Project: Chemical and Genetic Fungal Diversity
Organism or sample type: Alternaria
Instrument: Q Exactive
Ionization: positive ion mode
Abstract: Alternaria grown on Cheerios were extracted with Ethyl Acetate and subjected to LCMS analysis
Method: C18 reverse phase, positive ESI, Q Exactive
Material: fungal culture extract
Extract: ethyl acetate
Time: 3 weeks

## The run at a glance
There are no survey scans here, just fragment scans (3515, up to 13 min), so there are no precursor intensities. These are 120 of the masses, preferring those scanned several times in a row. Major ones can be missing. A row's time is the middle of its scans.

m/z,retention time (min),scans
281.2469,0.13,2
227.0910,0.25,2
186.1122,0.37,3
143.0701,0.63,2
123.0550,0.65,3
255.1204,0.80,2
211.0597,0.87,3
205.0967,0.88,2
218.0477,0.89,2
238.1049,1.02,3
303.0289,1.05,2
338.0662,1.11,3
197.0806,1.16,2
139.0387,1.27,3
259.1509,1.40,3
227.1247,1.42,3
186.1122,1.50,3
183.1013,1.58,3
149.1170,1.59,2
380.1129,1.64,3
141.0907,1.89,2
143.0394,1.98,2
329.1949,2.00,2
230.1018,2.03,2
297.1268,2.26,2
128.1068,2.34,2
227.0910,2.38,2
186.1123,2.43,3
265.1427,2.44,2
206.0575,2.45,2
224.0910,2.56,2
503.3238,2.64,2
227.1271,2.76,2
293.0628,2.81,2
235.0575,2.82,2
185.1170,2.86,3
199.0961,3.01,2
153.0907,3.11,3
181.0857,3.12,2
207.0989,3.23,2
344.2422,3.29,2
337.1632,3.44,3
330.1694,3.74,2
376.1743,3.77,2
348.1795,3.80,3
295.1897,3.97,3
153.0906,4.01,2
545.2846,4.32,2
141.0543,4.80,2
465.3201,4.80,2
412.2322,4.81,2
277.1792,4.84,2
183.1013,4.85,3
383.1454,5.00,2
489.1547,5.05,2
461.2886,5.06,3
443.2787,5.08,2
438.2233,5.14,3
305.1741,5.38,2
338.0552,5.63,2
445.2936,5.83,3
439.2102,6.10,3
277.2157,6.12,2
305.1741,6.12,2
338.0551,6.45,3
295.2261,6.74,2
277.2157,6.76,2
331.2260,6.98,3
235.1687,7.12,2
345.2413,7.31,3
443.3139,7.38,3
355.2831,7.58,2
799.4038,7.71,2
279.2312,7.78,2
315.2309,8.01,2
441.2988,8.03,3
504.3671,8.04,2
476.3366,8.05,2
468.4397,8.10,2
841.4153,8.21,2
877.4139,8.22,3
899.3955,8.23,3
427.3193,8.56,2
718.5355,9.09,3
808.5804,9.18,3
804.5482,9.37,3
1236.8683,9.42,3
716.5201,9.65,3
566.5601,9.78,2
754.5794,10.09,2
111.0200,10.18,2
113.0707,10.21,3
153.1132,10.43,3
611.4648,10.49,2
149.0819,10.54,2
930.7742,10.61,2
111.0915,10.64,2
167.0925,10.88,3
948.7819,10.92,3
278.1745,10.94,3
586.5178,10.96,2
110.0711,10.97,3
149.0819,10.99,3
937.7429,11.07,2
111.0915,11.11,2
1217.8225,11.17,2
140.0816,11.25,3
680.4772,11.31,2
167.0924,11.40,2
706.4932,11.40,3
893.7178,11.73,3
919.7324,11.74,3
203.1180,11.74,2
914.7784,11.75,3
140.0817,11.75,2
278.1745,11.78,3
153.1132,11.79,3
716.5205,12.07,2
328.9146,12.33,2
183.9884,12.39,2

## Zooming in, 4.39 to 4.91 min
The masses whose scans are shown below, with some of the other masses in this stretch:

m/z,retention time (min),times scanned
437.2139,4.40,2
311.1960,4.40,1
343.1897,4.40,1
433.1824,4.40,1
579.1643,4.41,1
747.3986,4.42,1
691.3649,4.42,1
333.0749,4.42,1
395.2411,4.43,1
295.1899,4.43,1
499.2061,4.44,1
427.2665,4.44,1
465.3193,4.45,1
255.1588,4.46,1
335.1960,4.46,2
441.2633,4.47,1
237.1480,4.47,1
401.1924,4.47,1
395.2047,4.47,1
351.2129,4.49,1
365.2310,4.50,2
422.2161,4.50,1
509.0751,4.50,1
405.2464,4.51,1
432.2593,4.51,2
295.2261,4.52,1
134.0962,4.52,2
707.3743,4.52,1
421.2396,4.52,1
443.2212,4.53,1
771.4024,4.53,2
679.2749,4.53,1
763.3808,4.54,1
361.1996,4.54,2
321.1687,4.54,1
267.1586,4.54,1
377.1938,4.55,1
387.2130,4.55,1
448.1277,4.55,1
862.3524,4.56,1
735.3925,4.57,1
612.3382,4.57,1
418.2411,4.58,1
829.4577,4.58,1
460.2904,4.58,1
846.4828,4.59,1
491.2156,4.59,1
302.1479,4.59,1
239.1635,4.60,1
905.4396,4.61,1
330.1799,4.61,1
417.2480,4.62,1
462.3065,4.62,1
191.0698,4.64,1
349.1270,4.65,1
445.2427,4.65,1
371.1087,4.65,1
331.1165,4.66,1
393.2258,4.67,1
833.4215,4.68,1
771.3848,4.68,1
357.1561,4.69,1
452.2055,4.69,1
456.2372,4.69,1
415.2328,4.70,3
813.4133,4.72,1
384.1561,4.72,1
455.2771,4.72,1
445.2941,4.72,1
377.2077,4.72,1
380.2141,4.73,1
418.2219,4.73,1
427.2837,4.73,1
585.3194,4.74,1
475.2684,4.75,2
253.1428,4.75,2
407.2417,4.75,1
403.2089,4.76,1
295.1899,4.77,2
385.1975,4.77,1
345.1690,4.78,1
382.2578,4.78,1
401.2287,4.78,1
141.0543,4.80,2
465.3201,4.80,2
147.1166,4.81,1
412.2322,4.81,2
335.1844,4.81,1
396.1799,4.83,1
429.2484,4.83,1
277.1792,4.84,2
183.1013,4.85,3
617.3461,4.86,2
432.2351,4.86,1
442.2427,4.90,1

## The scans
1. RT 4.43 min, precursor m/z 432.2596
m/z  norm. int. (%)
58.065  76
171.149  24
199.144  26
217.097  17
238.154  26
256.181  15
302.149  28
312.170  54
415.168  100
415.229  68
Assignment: Ion formula C22H34N5O4+; adduct and structure open. Class: Carboxylic acids and derivatives.
Assigned peaks:
312.170: C18H22N3O2+
302.149: C16H20N3O3+
256.181: C16H22N3+
238.154: C12H20N3O2+
217.097: C12H13N2O2+
199.144: C10H19N2O2+
171.149: C9H19N2O+
58.065: C3H8N+

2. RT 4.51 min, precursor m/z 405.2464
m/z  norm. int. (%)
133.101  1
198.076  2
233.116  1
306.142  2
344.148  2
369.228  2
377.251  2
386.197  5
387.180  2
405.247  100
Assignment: Ion C19H34N4NaO4+, likely [M+Na]+ of C19H34N4O4; structure open. Class: Carboxylic acids and derivatives. This ion alone may not settle the call.
Assigned peaks:
405.247: C19H34N4NaO4+ precursor
377.251: C18H34N4NaO3+ (CO lost)
306.142: C13H21N3NaO4+ (C6H13N lost)
233.116: C14H17O3+
198.076: C9H12NO4+
133.101: C10H13+

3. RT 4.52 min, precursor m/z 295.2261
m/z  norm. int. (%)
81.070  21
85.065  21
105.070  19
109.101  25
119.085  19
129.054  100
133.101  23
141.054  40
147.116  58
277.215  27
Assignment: Ion C18H31O3+, likely [M+H]+ of C18H30O3; structure open.
Assigned peaks:
277.215: C18H29O2+ (H2O lost)
147.116: C11H15+
141.054: C7H9O3+
133.101: C10H13+
129.054: C6H9O3+
119.085: C9H11+
109.101: C8H13+
105.070: C8H9+
85.065: C5H9O+
81.070: C6H9+

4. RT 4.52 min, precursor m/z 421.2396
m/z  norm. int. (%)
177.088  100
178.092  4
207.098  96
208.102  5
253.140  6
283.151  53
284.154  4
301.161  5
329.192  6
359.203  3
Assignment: Likely COCOCN(COC)c1nc(N(COC)COC)nc(N(COC)COC)n1 (C16H32N6O7, [M+H]+). Class: Organonitrogen compounds.
Assigned peaks:
329.192: C13H25N6O4+ (C3H8O3 lost)
301.161: C11H21N6O4+
207.098: C8H11N6O+
177.088: C7H9N6+
Chance of each structure for C16H32N6O7 [M+H]+:
0.76 COCOCN(COC)c1nc(N(COC)COC)nc(N(COC)COC)n1
0.24 other

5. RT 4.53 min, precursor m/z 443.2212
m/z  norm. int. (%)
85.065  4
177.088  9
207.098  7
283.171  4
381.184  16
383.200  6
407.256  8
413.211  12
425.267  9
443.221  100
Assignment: Comes out with scan 4, and together they fit one molecule, C16H32N6O7, as [M+H]+ there and [M+Na]+ here. Tentatively COCOCN(COC)c1nc(N(COC)COC)nc(N(COC)COC)n1 or a related isomer (C16H32N6O7, [M+Na]+).
Assigned peaks:
443.221: C16H32N6NaO7+ precursor
413.211: C15H30N6NaO6+ (CH2O lost)
383.200: C14H28N6NaO5+ (C2H4O2 lost)
381.184: C14H26N6NaO5+ (C2H6O2 lost)
283.171: C8H23N6O5+
85.065: C5H9O+
Chance of each structure for C16H32N6O7 [M+Na]+:
0.20 COCOCN(COC)c1nc(N(COC)COC)nc(N(COC)COC)n1
0.04 COCN(COC)c1nc(N(COC)COC)nc(N(COC)COCCO)n1 (in silico)
0.76 other

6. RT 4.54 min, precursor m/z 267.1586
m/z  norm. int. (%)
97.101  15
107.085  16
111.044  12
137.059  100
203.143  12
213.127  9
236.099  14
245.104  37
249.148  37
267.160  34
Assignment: Ion C15H23O4+, likely [M+H]+ of C15H22O4; structure open.
Assigned peaks:
267.160: C15H23O4+ precursor
249.148: C15H21O3+ (H2O lost)
213.127: C15H17O+ (3 H2O lost)
203.143: C14H19O+ (CH2O2 + H2O lost)
137.059: C8H9O2+
111.044: C6H7O2+
107.085: C8H11+
97.101: C7H13+

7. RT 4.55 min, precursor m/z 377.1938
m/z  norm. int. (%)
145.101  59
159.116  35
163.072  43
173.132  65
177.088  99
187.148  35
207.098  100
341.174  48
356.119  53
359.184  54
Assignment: Neutral losses: H2O to 359.184, 2 H2O to 341.174. By mass alone: 173.132 C13H17+, 159.116 C12H15+, 145.101 C11H13+.

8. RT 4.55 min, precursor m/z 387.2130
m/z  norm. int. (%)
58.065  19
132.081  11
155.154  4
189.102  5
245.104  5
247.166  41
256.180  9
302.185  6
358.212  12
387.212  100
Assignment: Ion C21H32NaO5+, likely [M+Na]+ of C21H32O5; structure open.
Assigned peaks:
387.212: C21H32NaO5+ precursor
358.212: C20H31NaO4+•
302.185: C17H27NaO3+•
247.166: C14H24NaO2+
Chance of each structure for C21H32O5 [M+Na]+:
0.14 Talarolutin B, CC1CC(=O)C2=C(O1)OC1(C)CCC3C(C)(C)C(O)CC(O)C3(C)C1C2
0.03 Tricycloalternarene 6a, CC(CCC(O)C(C)(C)O)C1=CCC2(C)OC3=C(CC12)C(=O)CCC3O
0.03 Tricycloalternarene 6b, CC(CCC(O)C(C)(C)O)C1=CCC2(C)OC3=C(CC12)C(=O)C(O)CC3
0.80 other

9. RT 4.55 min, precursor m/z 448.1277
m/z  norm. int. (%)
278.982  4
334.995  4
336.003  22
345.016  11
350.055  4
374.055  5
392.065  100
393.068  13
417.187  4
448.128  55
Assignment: Reads as metal adduct ion.

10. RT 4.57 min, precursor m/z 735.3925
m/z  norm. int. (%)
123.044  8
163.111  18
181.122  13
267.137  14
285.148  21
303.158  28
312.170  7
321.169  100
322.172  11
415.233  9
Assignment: Tentative formulas, best first: C39H59O13+, score 0.75. Top candidate: [M+H]+ of C39H58O13. If C39H59O13+: fragments: 415.233 C21H35O8+, 321.169 C18H25O5+, 303.158 C18H23O4+, 285.148 C18H21O3+, 267.137 C18H19O2+, 181.122 C11H17O2+, 163.111 C11H15O+, 123.044 C7H7O2+.

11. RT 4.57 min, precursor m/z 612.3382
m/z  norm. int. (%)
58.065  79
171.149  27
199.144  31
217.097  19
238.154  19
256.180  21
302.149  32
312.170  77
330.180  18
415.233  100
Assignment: By mass alone: 171.149 C9H19N2O+, 58.065 C3H8N+. Tentative formulas, best first: C32H46N5O7+, score 0.19.

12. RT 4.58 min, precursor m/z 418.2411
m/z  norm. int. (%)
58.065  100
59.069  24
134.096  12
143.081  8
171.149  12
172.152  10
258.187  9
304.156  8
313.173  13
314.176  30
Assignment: By mass alone: 171.149 C9H19N2O+, 143.081 C6H11N2O2+, 134.096 C9H12N+, 58.065 C3H8N+.

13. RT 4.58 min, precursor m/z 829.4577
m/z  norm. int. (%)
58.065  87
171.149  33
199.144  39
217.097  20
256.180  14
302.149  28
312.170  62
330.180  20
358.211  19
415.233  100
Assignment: Ion formula probably C44H61N8O8+.
Assigned peaks:
358.211: C20H28N3O3+
330.180: C18H24N3O3+
312.170: C18H22N3O2+
302.149: C16H20N3O3+
256.180: C16H22N3+
217.097: C12H13N2O2+
199.144: C10H19N2O2+
171.149: C9H19N2O+
58.065: C3H8N+

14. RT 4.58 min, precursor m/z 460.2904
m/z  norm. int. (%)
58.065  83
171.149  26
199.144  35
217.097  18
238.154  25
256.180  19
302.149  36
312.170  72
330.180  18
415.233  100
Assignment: Neutral losses: C2H7N to 415.233. By mass alone: 171.149 C9H19N2O+, 58.065 C3H8N+. Tentative formulas, best first: C24H38N5O4+, score 0.23.

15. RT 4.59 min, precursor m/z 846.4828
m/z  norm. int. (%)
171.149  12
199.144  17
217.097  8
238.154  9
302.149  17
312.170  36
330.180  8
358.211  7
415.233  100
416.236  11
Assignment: [2M+NH4]+ of C22H30N4O4; probably Tentoxin, CC(C)CC1NC(=O)C(C)N(C)C(=O)CNC(=O)C(=Cc2ccccc2)N(C)C1=O or a near isomer. This ion alone may not settle the call.
Assigned peaks:
358.211: C20H28N3O3+
330.180: C18H24N3O3+
312.170: C18H22N3O2+
302.149: C16H20N3O3+
238.154: C12H20N3O2+
217.097: C12H13N2O2+
199.144: C10H19N2O2+
171.149: C9H19N2O+

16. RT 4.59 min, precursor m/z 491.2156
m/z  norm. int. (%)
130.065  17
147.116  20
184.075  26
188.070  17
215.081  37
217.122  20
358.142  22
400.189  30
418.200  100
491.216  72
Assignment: Reads as metal adduct ion.

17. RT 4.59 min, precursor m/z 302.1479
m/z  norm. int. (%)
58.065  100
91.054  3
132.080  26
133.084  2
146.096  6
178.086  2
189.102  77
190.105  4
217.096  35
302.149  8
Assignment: Ion C16H20N3O3+, likely [M+H]+ of C16H19N3O3; structure open.
Assigned peaks:
302.149: C16H20N3O3+ precursor
217.096: C12H13N2O2+ (C4H7NO lost)
189.102: C11H13N2O+
146.096: C10H12N+
132.080: C9H10N+
58.065: C3H8N+
Chance of each structure for C16H19N3O3 [M+H]+:
0.15 CC1C(=O)N(C)C(=Cc2ccccc2)C(=O)NCC(=O)N1C (in silico)
0.85 other

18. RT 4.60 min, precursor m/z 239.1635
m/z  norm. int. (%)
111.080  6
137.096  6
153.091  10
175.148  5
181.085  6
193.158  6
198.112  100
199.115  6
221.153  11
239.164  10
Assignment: Ion formula probably C14H23O3+. Some main peaks are unassigned, so the spectrum may be mixed.

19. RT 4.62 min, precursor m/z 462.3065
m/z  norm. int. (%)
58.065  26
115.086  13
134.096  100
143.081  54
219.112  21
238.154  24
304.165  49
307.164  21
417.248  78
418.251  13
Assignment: Neutral losses: C2H7N to 417.248. By mass alone: 143.081 C6H11N2O2+, 134.096 C9H12N+, 115.086 C5H11N2O+, 58.065 C3H8N+. Tentative formulas, best first: C24H40N5O4+, score 0.33.

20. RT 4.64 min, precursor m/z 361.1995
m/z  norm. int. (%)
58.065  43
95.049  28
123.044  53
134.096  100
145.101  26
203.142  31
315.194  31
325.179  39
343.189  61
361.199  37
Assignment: Ion formula C21H29O5+; adduct and structure open.
Assigned peaks:
361.199: C21H29O5+ precursor
343.189: C21H27O4+ (H2O lost)
325.179: C21H25O3+ (2 H2O lost)
315.194: C20H27O3+ (CH2O2 lost)
203.142: C14H19O+
145.101: C11H13+
123.044: C7H7O2+
95.049: C6H7O+

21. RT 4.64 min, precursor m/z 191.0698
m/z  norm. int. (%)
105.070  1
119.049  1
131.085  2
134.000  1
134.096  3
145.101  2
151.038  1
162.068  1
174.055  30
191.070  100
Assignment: Ion formula C11H11O3+; adduct and structure open. A better scan would help confirm this.

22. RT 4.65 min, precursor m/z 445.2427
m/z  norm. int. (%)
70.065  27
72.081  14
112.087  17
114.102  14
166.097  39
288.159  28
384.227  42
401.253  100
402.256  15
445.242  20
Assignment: Ion formula probably C23H33N4O5+.
Assigned peaks:
445.242: C23H33N4O5+ precursor
401.253: C22H33N4O3+ (CO2 lost)
384.227: C22H30N3O3+ (CH3NO2 lost)
288.159: C17H22NO3+
166.097: C8H12N3O+
114.102: C5H12N3+
112.087: C5H10N3+
72.081: C4H10N+
70.065: C4H8N+

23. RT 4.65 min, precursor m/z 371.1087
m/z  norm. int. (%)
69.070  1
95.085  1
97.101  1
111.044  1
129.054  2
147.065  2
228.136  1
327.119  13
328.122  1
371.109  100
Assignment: Ion C18H20NaO7+, likely [M+Na]+ of C18H20O7; structure open. A better scan would help confirm this.
Assigned peaks:
371.109: C18H20NaO7+ precursor
327.119: C17H20NaO5+ (CO2 lost)
147.065: C6H11O4+
129.054: C6H9O3+
111.044: C6H7O2+
97.101: C7H13+
95.085: C7H11+
69.070: C5H9+

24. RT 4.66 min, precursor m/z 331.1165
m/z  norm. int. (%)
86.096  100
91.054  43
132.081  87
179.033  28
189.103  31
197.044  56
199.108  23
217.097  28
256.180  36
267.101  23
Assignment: Neutral losses: CH2O2 + H2O to 267.101. By mass alone: 132.081 C9H10N+, 91.054 C7H7+, 86.096 C5H12N+. Often a marker: 91.054 (benzyl or tropylium), 86.096 (leucine or isoleucine immonium); isomers are possible.

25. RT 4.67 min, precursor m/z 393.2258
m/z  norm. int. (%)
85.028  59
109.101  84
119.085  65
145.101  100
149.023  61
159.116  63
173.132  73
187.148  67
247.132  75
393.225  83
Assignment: Ion formula probably C22H33O6+.
Assigned peaks:
393.225: C22H33O6+ precursor
247.132: C15H19O3+
187.148: C14H19+
173.132: C13H17+
159.116: C12H15+
149.023: C8H5O3+
145.101: C11H13+
119.085: C9H11+
109.101: C8H13+
85.028: C4H5O2+

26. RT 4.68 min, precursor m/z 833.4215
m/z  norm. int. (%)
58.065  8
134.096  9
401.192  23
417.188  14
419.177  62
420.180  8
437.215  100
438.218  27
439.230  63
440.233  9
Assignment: By mass alone: 134.096 C9H12N+, 58.065 C3H8N+.

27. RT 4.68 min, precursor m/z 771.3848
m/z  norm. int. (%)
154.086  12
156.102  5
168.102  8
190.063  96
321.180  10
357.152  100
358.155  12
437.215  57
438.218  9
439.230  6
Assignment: By mass alone: 156.102 C8H14NO2+, 154.086 C8H12NO2+.

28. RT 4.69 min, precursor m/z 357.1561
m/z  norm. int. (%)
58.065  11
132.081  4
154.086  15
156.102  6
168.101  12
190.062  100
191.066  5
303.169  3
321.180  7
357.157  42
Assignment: By mass alone: 156.102 C8H14NO2+, 154.086 C8H12NO2+, 58.065 C3H8N+. Tentative formulas, best first: C16H26N2O5P+, score 0.24.

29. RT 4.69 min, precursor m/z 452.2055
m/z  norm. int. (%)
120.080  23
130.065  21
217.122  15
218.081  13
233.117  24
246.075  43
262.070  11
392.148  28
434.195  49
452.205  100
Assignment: Ion formula C26H30NO6+; adduct and structure open.
Assigned peaks:
452.205: C26H30NO6+ precursor
434.195: C26H28NO5+ (H2O lost)
392.148: C23H22NO5+ (C3H8O lost)
262.070: C13H12NO5+
246.075: C13H12NO4+
233.117: C14H17O3+
218.081: C12H12NO3+
217.122: C14H17O2+
130.065: C9H8N+
120.080: C8H10N+

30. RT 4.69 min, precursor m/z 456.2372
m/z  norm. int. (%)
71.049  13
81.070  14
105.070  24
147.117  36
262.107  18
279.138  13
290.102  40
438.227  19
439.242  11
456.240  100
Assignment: Ion formula C26H34NO6+; adduct and structure open.
Assigned peaks:
456.240: C26H34NO6+ precursor
438.227: C26H32NO5+ (H2O lost)
290.102: C15H16NO5+
279.138: C19H19O2+
262.107: C14H16NO4+
147.117: C11H15+
105.070: C8H9+
81.070: C6H9+
71.049: C4H7O+

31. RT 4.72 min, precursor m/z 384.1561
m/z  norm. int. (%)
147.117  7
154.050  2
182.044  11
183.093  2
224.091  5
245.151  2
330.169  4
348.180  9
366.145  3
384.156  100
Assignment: Ion C19H27ClNO5+, likely [M+H]+ of C19H26ClNO5; structure open.
Assigned peaks:
384.156: C19H27ClNO5+ precursor
366.145: C19H25ClNO4+ (H2O lost)
348.180: C19H26NO5+ (HCl lost)
330.169: C19H24NO4+
224.091: C11H14NO4+
183.093: C11H16Cl+
182.044: C8H8NO4+
154.050: C7H8NO3+
147.117: C11H15+

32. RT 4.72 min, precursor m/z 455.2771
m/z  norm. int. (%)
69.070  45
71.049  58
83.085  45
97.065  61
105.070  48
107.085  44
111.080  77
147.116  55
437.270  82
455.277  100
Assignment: Ion formula C28H39O5+; adduct and structure open.
Assigned peaks:
455.277: C28H39O5+ precursor
147.116: C11H15+
111.080: C7H11O+
107.085: C8H11+
105.070: C8H9+
97.065: C6H9O+
83.085: C6H11+
71.049: C4H7O+
69.070: C5H9+

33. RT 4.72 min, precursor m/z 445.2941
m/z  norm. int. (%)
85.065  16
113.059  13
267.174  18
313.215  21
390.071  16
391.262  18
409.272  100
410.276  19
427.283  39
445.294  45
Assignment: Ion formula C27H41O5+; adduct and structure open.
Assigned peaks:
445.294: C27H41O5+ precursor
427.283: C27H39O4+ (H2O lost)
409.272: C27H37O3+ (2 H2O lost)
391.262: C27H35O2+ (3 H2O lost)
313.215: C21H29O2+
267.174: C19H23O+
113.059: C6H9O2+
85.065: C5H9O+

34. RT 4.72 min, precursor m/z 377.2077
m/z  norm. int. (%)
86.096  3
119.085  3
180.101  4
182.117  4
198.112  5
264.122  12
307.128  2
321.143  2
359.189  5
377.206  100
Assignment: By mass alone: 119.085 C9H11+, 86.096 C5H12N+. Often a marker: 86.096 (leucine or isoleucine immonium); isomers are possible.

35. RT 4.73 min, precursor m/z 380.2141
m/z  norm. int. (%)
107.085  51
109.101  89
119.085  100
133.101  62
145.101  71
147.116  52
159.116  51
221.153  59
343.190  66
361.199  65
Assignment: Ion formula C21H31O6+; adduct and structure open. The selected precursor is its M+1 isotope peak.

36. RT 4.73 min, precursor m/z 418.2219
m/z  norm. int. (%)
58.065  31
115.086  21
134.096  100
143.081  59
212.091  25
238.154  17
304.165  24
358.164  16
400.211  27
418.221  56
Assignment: Ion formula probably C23H32NO6+.
Assigned peaks:
418.221: C23H32NO6+ precursor
400.211: C23H30NO5+ (H2O lost)
358.164: C20H24NO5+ (C3H8O lost)
212.091: C10H14NO4+
134.096: C9H12N+
58.065: C3H8N+

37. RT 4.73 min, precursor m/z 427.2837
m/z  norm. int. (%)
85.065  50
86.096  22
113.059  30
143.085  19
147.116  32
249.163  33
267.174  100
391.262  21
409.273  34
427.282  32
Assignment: Level 4: C27H39O4+.
Assigned peaks:
427.282: C27H39O4+ precursor
409.273: C27H37O3+ (H2O lost)
391.262: C27H35O2+ (2 H2O lost)
267.174: C19H23O+
249.163: C19H21+
147.116: C11H15+
143.085: C11H11+
113.059: C6H9O2+
85.065: C5H9O+

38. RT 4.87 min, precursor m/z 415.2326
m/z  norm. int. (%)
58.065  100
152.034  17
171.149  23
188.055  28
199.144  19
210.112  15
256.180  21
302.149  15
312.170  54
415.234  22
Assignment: [M+H]+ of C22H30N4O4: Tentoxin, CC(C)CC1NC(=O)C(C)N(C)C(=O)CNC(=O)C(=Cc2ccccc2)N(C)C1=O, or an isomer much like it.
Assigned peaks:
415.234: C22H31N4O4+ precursor
312.170: C18H22N3O2+
302.149: C16H20N3O3+
256.180: C16H22N3+
210.112: C11H16NO3+
199.144: C10H19N2O2+
171.149: C9H19N2O+
152.034: C7H6NO3+
58.065: C3H8N+
Chance of each structure for C22H30N4O4 [M+H]+:
0.37 Tentoxin, CC(C)CC1NC(=O)C(C)N(C)C(=O)CNC(=O)C(=Cc2ccccc2)N(C)C1=O
0.03 CC(C)CC1NC(=O)C(=Cc2ccccc2)N(C)C(=O)CNC(=O)C(C)N(C)C1=O
0.03 CCCCC1NC(=O)C(C)N(C)C(=O)CNC(=O)C(=Cc2ccccc2)N(C)C1=O
0.03 CCC(C)C1NC(=O)C(C)N(C)C(=O)CNC(=O)C(=Cc2ccccc2)N(C)C1=O (in silico)
0.54 other

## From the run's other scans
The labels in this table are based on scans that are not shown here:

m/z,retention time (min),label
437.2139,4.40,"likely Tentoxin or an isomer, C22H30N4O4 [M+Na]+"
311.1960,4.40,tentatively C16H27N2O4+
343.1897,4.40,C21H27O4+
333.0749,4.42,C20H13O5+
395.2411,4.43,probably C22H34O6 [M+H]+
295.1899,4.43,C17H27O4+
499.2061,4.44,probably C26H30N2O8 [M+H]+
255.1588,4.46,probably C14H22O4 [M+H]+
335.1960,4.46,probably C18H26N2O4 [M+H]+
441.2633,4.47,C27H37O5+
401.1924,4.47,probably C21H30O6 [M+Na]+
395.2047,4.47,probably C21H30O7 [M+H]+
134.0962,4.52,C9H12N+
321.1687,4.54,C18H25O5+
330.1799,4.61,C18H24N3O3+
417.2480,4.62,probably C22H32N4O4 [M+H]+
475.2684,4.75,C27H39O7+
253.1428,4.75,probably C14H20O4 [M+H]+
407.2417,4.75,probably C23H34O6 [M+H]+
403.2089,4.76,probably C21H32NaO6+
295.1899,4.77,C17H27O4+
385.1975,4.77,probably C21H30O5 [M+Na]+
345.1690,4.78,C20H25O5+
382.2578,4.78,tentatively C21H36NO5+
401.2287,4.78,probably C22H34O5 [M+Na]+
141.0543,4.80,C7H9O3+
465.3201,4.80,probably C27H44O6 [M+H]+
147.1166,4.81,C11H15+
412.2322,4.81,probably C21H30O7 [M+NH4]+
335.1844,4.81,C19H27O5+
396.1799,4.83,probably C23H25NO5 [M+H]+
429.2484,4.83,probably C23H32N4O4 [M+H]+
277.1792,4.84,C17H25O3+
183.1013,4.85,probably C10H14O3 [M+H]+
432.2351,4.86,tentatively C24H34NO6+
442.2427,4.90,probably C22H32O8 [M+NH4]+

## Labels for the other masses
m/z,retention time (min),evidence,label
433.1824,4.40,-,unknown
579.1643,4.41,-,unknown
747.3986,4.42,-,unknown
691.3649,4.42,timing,probably [2M+Na]+ of the molecule that gives 335.1960 (C18H26N2O4)
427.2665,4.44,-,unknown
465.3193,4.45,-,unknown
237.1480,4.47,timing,probably [M+H-H2O]+ of the molecule that gives 255.1588 (C14H22O4)
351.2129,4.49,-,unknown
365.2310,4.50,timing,probably [M+H]+ of the molecule that gives 387.2130 (C21H32O5)
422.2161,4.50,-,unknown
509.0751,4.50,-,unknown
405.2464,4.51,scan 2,probably C19H34N4O4 [M+Na]+
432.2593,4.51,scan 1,C22H34N5O4+
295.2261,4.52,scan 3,probably C18H30O3 [M+H]+
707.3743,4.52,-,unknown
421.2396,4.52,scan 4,"likely COCOCN(COC)c1nc(N(COC)COC)nc(N(COC)COC)n1, C16H32N6O7 [M+H]+, usually a lab contaminant"
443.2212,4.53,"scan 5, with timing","probably [M+Na]+ of the molecule that gives 421.2396 (likely COCOCN(COC)c1nc(N(COC)COC)nc(N(COC)COC)n1), usually a lab contaminant"
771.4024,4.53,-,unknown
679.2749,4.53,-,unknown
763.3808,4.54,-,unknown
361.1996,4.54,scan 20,C21H29O5+
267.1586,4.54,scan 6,probably C15H22O4 [M+H]+
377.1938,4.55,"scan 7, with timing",probably [M+H-H2O]+ of the molecule that gives 395.2047 (C21H30O7)
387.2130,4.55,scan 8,probably C21H32O5 [M+Na]+
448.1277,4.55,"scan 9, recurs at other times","probably a metal adduct ion (perhaps background, or a peak's tail)"
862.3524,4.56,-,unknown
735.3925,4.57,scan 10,unknown
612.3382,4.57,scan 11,unknown
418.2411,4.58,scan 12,unknown
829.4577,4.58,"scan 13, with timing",probably [2M+H]+ of the molecule that gives 846.4828 (likely Tentoxin or an isomer)
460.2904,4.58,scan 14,unknown
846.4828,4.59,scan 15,"likely Tentoxin or an isomer, C22H30N4O4 [2M+NH4]+"
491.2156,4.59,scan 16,probably a metal adduct ion
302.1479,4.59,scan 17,probably C16H19N3O3 [M+H]+
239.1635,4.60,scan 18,tentatively C14H23O3+ (the spectrum may be mixed)
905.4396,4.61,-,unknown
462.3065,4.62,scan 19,unknown
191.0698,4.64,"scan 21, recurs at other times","probably C11H11O3+ (perhaps background, or a peak's tail)"
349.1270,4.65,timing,probably [M+H]+ of the molecule that gives 371.1087 (C18H20O7)
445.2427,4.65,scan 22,tentatively C23H33N4O5+
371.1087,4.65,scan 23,probably C18H20O7 [M+Na]+
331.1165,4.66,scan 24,unknown
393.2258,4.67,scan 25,tentatively C22H33O6+
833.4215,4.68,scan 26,unknown
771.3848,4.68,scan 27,unknown
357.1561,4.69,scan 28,unknown
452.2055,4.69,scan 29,C26H30NO6+
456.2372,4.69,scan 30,C26H34NO6+
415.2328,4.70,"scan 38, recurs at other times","Tentoxin or an isomer, C22H30N4O4 [M+H]+ (perhaps background, or a peak's tail)"
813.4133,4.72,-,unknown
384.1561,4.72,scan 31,probably C19H26ClNO5 [M+H]+
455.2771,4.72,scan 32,C28H39O5+
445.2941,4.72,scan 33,C27H41O5+
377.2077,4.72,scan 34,unknown
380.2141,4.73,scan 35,perhaps an isotope peak of C21H31O6+
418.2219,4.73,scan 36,tentatively C23H32NO6+
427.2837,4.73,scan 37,C27H39O4+
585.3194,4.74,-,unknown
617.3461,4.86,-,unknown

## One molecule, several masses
- At 4.46 min, 2 masses probably come from one molecule, C14H22O4: 255.1588 [M+H]+ and 237.1480 [M+H-H2O]+.
- At 4.46 min, 2 masses probably come from one molecule, C18H26N2O4: 335.1960 [M+H]+ and 691.3649 [2M+Na]+.
- At 4.47 min, 2 masses probably come from one molecule, C21H30O7: 395.2047 [M+H]+ and 377.1938 [M+H-H2O]+.
- At 4.52 min, 2 masses probably come from one molecule, likely COCOCN(COC)c1nc(N(COC)COC)nc(N(COC)COC)n1 (C16H32N6O7), usually a lab contaminant: 421.2396 [M+H]+ and 443.2212 [M+Na]+.
- At 4.55 min, 2 masses probably come from one molecule, C21H32O5: 387.2130 [M+Na]+ and 365.2310 [M+H]+.
- At 4.59 min, 2 masses probably come from one molecule, likely Tentoxin or an isomer (C22H30N4O4): 846.4828 [2M+NH4]+ and 829.4577 [2M+H]+.
- At 4.65 min, 2 masses probably come from one molecule, C18H20O7: 371.1087 [M+Na]+ and 349.1270 [M+H]+.